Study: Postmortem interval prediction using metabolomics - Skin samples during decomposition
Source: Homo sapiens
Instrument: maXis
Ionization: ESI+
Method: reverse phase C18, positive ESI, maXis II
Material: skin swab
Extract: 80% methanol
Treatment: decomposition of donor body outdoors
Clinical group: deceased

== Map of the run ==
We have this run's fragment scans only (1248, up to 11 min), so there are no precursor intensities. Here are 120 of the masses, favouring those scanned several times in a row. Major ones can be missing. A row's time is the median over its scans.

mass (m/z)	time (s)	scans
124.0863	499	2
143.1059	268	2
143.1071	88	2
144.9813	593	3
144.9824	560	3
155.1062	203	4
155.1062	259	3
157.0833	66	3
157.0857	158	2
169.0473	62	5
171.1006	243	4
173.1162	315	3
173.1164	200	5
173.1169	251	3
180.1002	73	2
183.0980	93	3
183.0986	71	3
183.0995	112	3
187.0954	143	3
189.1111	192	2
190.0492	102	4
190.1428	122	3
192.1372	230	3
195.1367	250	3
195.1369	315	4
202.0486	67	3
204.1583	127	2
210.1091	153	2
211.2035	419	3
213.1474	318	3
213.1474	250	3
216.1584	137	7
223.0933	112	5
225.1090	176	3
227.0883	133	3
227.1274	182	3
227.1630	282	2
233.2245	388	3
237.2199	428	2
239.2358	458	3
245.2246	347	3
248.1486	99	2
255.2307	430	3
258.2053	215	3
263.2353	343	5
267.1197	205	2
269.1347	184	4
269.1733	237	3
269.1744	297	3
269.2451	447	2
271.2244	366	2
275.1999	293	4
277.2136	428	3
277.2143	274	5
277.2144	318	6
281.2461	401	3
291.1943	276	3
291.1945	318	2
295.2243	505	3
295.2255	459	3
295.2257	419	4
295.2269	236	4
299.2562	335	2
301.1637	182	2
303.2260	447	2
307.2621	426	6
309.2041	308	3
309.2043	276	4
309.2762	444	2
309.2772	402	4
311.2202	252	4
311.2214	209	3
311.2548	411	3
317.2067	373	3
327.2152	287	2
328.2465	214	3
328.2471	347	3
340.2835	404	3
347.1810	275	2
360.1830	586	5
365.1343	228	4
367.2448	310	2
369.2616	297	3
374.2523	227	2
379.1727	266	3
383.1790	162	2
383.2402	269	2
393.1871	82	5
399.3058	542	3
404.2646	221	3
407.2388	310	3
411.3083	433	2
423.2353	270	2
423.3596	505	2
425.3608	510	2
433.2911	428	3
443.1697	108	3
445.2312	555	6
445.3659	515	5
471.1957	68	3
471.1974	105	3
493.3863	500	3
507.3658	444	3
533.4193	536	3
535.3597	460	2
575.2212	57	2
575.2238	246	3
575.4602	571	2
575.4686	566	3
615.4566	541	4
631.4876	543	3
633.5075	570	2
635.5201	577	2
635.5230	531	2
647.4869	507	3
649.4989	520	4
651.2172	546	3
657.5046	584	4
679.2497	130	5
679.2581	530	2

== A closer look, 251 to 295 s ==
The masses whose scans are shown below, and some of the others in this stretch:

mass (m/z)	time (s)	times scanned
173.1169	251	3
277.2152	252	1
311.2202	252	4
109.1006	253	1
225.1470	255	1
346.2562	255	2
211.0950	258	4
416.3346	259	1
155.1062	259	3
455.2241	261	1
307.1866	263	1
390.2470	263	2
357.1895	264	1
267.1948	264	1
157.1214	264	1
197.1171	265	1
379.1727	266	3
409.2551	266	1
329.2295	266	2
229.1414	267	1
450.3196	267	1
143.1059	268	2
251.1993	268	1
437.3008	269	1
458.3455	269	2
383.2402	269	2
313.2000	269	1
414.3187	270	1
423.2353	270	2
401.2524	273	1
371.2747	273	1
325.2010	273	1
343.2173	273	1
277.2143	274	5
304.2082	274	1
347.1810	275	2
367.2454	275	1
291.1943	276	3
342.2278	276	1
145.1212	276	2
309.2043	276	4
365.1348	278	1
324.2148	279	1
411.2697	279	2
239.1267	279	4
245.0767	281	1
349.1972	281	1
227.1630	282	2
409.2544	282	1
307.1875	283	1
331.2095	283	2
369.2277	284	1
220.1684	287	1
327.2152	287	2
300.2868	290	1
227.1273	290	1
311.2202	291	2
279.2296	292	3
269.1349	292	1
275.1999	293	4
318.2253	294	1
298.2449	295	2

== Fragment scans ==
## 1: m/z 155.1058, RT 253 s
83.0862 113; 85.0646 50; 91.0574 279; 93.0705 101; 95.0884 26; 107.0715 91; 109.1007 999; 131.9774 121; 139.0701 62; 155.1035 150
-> C9H15O2+; most likely C9H14O2 as [M+H]+. No structure assigned.
Assigned peaks:
- m/z 83.0862 C6H11+ loss of C3H4O2
- m/z 85.0646 C5H9O+ loss of C4H6O
- m/z 93.0705 C7H9+ loss of C2H6O2
- m/z 109.1007 C8H13+ loss of CH2O2

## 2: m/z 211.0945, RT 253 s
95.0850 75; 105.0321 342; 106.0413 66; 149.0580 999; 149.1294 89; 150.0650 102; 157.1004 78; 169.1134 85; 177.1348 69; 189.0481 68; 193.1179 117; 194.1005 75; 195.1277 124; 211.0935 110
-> Likely 2-(2-Hydroxyethoxy)ethyl benzoate, O=C(OCCOCCO)c1ccccc1 (C11H14O4, [M+H]+). Likely class: Benzene and substituted derivatives. This scan alone may not settle the call.
Assigned peaks:
- m/z 95.0850 C7H11+
- m/z 105.0321 C7H5O+ benzoyl
- m/z 149.0580 C9H9O2+ loss of C2H6O2
Chance of each structure for C11H14O4 [M+H]+:
- 2-(2-Hydroxyethoxy)ethyl benzoate, O=C(OCCOCCO)c1ccccc1 0.71
- something else 0.29

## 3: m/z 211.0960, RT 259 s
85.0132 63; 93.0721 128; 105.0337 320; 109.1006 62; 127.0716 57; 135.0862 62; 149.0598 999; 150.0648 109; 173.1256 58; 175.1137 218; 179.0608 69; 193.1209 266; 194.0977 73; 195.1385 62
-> C11H15O4+; most likely C11H14O4 as [M+H]+. No structure assigned.
Assigned peaks:
- m/z 105.0337 C7H5O+
- m/z 109.1006 C8H13+
- m/z 149.0598 C9H9O2+ loss of C2H6O2

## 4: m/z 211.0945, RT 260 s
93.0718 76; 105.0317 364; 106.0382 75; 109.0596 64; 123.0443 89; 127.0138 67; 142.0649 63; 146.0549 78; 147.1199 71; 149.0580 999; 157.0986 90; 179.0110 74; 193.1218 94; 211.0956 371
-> The ion is C11H15O4+. This scan alone may not settle the call. Much of the strong signal is not assigned to this ion.

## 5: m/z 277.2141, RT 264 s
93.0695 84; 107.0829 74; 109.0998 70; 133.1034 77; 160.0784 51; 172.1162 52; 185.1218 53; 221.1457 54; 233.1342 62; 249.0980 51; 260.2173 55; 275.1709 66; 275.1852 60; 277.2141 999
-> Ion formula probably C18H29O2+. This scan alone may not settle the call.

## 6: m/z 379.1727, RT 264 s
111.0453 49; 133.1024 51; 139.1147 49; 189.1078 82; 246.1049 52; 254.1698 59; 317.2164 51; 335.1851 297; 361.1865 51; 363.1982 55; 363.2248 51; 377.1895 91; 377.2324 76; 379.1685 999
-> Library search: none. No formula scored well. Losses from the precursor: CO2 to 335.1851.

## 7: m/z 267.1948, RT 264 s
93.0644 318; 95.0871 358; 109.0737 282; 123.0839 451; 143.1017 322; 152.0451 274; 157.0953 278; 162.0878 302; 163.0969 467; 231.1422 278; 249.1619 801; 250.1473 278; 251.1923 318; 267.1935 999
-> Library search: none. No formula scored well. By mass alone: 95.0871 C7H11+.

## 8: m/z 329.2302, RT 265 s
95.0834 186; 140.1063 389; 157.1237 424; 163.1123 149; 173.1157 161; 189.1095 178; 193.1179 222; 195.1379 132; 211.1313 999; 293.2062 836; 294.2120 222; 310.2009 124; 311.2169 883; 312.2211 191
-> The ion is C18H33O5+. This scan alone may not settle the call.

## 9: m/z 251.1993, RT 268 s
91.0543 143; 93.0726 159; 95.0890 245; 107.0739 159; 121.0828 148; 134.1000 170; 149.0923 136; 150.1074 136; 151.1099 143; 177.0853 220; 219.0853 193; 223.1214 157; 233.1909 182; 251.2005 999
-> The ion is C16H27O2+. This scan alone may not settle the call. Much of the strong signal is not assigned to this ion.

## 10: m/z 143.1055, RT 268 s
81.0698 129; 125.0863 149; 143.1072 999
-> The ion is C8H15O2+. This scan alone may not settle the call.

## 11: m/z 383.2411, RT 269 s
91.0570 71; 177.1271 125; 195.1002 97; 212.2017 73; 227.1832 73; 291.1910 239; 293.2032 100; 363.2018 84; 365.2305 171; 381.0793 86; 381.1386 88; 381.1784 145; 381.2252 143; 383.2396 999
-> Ion formula probably C21H35O6+. This ion alone may not settle the call.

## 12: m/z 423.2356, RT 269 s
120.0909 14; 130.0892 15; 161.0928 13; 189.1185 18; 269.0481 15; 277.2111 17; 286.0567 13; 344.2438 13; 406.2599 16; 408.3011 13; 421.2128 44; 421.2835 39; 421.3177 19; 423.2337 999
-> Ion formula probably C21H36NaO7+. This ion alone may not settle the call.

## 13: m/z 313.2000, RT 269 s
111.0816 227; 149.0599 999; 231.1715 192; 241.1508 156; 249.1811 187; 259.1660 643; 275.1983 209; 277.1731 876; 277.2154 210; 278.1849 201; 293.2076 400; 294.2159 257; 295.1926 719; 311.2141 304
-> Ion formula probably C17H29O5+. This scan alone may not settle the call.

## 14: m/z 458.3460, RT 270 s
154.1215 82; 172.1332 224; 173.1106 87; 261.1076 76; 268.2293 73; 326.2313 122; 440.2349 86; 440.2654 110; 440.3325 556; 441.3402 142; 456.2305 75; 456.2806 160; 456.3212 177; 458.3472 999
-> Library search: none. No formula scored well.

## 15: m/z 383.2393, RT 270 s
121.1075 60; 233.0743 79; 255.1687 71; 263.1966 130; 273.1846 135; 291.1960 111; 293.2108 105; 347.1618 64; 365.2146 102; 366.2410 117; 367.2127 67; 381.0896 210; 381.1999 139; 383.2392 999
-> Ion formula probably C21H35O6+. This ion alone may not settle the call.

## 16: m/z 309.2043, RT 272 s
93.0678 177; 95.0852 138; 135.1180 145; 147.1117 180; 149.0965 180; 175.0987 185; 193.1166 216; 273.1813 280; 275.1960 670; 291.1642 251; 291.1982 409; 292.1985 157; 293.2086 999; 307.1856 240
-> Ion formula probably C18H29O4+. This scan alone may not settle the call.

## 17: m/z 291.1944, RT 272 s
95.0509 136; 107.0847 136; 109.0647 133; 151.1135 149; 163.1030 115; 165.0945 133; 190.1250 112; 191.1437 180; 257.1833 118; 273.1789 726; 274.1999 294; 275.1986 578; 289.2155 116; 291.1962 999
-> Ion formula probably C18H27O3+. This scan alone may not settle the call.

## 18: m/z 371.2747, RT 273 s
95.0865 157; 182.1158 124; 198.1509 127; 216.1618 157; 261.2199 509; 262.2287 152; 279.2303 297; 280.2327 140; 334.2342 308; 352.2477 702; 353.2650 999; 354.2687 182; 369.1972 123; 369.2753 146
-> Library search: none. No formula scored well. Losses from the precursor: H2O to 353.2650. By mass alone: 95.0865 C7H11+.

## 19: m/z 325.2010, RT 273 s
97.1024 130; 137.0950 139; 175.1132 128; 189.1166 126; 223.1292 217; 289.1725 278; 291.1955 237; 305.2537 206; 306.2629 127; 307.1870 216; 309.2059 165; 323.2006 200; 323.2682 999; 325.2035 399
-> The ion is C18H29O5+. This scan alone may not settle the call. Much of the strong signal is not assigned to this ion.

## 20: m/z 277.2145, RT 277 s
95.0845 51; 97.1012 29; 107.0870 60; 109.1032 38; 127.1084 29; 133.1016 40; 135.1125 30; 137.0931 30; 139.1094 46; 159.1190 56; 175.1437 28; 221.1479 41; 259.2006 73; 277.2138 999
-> The ion is C18H29O2+. This scan alone may not settle the call.

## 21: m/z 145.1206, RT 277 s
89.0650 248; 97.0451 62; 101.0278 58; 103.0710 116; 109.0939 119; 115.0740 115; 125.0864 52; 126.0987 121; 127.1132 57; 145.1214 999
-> Ion formula probably C8H17O2+. This scan alone may not settle the call.

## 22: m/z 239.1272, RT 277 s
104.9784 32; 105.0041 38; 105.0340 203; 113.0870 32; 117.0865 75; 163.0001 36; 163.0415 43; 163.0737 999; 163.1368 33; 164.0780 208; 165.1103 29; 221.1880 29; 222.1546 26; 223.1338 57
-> C13H19O4+; most likely C13H18O4 as [M+H]+. No structure assigned. Likely class: Benzene and substituted derivatives. This scan alone may not settle the call.
Assigned peaks:
- m/z 105.0340 C7H5O+
- m/z 163.0737 C10H11O2+ loss of C3H8O2
Chance of each structure for C13H18O4 [M+H]+:
- 1-(2-hydroxypropoxy)propan-2-yl benzoate, CC(O)COCC(C)OC(=O)c1ccccc1 0.17
- 1-(1-hydroxypropan-2-yloxy)propan-2-yl benzoate, CC(CO)OCC(C)OC(=O)c1ccccc1 0.08
- 2-(2-hydroxypropoxy)propyl benzoate, CC(O)COC(C)COC(=O)c1ccccc1 0.08
- 3-(3-hydroxypropoxy)propyl benzoate, O=C(OCCCOCCCO)c1ccccc1 0.05
- 2-(1-hydroxypropan-2-yloxy)propyl benzoate, CC(CO)OC(C)COC(=O)c1ccccc1 0.04
- something else 0.58

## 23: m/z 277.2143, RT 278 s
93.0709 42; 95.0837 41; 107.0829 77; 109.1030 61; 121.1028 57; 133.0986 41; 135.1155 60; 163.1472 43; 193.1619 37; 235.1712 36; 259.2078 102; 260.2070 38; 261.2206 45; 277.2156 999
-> The ion is C18H29O2+.

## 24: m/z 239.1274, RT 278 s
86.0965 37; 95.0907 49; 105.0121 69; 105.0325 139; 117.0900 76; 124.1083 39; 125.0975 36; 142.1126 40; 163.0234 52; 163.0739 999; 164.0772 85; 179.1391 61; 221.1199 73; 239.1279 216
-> C13H19O4+; most likely C13H18O4 as [M+H]+. No structure assigned. This scan alone may not settle the call.
Assigned peaks:
- m/z 105.0325 C7H5O+
- m/z 117.0900 C6H13O2+
- m/z 163.0739 C10H11O2+ loss of C3H8O2
- m/z 239.1279 precursor
Chance of each structure for C13H18O4 [M+H]+:
- 1-(2-hydroxypropoxy)propan-2-yl benzoate, CC(O)COCC(C)OC(=O)c1ccccc1 0.30
- 1-(1-hydroxypropan-2-yloxy)propan-2-yl benzoate, CC(CO)OCC(C)OC(=O)c1ccccc1 0.07
- something else 0.63

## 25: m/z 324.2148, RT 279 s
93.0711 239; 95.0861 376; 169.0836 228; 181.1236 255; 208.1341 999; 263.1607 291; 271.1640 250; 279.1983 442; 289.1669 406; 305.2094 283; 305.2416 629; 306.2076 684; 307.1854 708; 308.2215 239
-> Ion formula probably C18H30NO4+.

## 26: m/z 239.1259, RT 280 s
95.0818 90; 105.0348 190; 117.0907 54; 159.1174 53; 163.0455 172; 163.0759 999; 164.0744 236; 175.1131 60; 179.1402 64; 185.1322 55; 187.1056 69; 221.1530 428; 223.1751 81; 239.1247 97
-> Ion formula probably C13H19O4+.
Assigned peaks:
- m/z 105.0348 C7H5O+
- m/z 117.0907 C6H13O2+
- m/z 159.1174 C12H15+ loss of CH4O4
- m/z 163.0759 C10H11O2+ loss of C3H8O2
- m/z 175.1131 C12H15O+ loss of CH2O2 + H2O
Chance of each structure for C13H18O4 [M+H]+:
- 1-(2-hydroxypropoxy)propan-2-yl benzoate, CC(O)COCC(C)OC(=O)c1ccccc1 0.07
- 1-(1-hydroxypropan-2-yloxy)propan-2-yl benzoate, CC(CO)OCC(C)OC(=O)c1ccccc1 0.03
- something else 0.90

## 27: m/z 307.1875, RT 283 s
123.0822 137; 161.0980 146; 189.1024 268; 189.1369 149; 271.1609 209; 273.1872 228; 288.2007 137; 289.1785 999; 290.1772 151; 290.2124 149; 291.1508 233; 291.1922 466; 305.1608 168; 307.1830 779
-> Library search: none. Tentative formulas, best first: C13H27N2O6+ 0.14. Losses from the precursor: H2O to 289.1785. By mass alone: 123.0822 C8H11O+.

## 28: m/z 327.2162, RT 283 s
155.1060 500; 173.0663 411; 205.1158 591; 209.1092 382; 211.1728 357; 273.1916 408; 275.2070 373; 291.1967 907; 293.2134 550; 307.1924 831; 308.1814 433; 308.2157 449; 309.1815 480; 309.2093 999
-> Ion formula probably C18H31O5+. This scan alone may not settle the call. Much of the strong signal is not assigned to this ion.

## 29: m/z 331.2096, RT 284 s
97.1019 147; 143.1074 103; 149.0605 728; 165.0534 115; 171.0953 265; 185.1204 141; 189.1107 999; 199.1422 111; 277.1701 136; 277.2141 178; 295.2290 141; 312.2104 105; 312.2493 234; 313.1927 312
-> C17H31O6+; most likely C17H30O6 as [M+H]+. No structure assigned. This scan alone may not settle the call.
Assigned peaks:
- m/z 97.1019 C7H13+
- m/z 143.1074 C8H15O2+
- m/z 149.0605 C9H9O2+
- m/z 165.0534 C9H9O3+
- m/z 189.1107 C9H17O4+

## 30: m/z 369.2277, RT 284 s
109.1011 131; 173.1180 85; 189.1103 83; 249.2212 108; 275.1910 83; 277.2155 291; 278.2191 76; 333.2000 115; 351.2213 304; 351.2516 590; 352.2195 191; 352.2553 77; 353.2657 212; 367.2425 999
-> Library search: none. No formula scored well. Losses from the precursor: H2O to 351.2213.

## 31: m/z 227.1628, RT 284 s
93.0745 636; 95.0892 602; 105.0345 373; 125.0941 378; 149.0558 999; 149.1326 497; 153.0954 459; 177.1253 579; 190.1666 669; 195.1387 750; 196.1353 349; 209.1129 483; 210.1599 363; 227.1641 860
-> Ion formula probably C13H23O3+. This scan alone may not settle the call. Much of the strong signal is not assigned to this ion.

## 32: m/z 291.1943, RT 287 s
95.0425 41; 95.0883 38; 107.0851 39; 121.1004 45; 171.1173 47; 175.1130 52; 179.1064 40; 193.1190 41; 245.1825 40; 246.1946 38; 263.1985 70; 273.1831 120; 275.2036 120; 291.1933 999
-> Ion formula probably C18H27O3+.

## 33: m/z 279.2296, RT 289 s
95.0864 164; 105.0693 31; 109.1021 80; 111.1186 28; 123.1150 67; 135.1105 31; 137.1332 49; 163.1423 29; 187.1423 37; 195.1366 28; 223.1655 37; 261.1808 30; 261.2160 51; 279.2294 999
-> Ion formula probably C18H31O2+.
Assigned peaks:
- m/z 95.0864 C7H11+
- m/z 105.0693 C8H9+
- m/z 109.1021 C8H13+
- m/z 111.1186 C8H15+
- m/z 137.1332 C10H17+
- m/z 195.1366 C12H19O2+ loss of C6H12
- m/z 279.2294 precursor

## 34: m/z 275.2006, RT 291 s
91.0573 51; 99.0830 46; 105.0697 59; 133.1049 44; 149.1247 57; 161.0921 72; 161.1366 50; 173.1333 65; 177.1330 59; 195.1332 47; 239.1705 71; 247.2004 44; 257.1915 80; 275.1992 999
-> Ion formula probably C18H27O2+.

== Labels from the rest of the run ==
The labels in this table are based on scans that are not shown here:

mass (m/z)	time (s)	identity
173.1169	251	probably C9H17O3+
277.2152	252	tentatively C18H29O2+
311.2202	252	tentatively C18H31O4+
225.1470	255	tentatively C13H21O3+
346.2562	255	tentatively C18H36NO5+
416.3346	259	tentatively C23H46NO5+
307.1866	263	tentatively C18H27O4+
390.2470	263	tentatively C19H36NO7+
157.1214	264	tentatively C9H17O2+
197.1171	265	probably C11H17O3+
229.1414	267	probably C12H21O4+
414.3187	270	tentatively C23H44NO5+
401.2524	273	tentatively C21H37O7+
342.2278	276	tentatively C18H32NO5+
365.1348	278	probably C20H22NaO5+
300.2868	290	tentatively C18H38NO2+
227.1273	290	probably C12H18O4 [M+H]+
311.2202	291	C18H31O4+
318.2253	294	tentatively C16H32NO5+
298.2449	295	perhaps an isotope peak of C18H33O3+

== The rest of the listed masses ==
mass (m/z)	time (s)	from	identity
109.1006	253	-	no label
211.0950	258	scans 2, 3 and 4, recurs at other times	likely 2-(2-Hydroxyethoxy)ethyl benzoate, C11H14O4 [M+H]+, usually a lab contaminant (perhaps background, or a peak's tail)
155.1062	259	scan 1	probably C9H14O2 [M+H]+
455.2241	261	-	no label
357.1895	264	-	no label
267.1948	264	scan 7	no label
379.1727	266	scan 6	no label
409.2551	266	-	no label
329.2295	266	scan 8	probably C18H33O5+
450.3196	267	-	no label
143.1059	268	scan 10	probably C8H15O2+
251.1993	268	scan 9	probably C16H27O2+ (the spectrum may be mixed)
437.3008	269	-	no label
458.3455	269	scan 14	no label
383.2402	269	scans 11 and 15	tentatively C21H35O6+
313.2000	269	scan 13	tentatively C17H29O5+
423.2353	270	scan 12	tentatively C21H36NaO7+
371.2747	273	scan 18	no label
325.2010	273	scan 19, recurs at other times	probably C18H29O5+ (the spectrum may be mixed) (perhaps background, or a peak's tail)
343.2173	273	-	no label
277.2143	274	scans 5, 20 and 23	tentatively C18H29O2+
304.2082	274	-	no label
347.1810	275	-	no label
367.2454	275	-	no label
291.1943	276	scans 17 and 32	tentatively C18H27O3+
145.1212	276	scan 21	tentatively C8H17O2+
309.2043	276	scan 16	tentatively C18H29O4+
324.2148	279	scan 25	tentatively C18H30NO4+
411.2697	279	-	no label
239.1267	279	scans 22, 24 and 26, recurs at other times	probably C13H18O4 [M+H]+ (perhaps background, or a peak's tail)
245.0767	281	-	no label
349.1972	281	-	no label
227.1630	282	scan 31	tentatively C13H23O3+ (the spectrum may be mixed)
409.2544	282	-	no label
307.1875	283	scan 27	no label
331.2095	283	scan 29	probably C17H30O6 [M+H]+
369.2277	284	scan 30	no label
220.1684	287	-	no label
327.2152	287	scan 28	tentatively C18H31O5+ (the spectrum may be mixed)
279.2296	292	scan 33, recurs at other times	tentatively C18H31O2+ (perhaps background, or a peak's tail)
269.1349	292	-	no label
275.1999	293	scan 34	tentatively C18H27O2+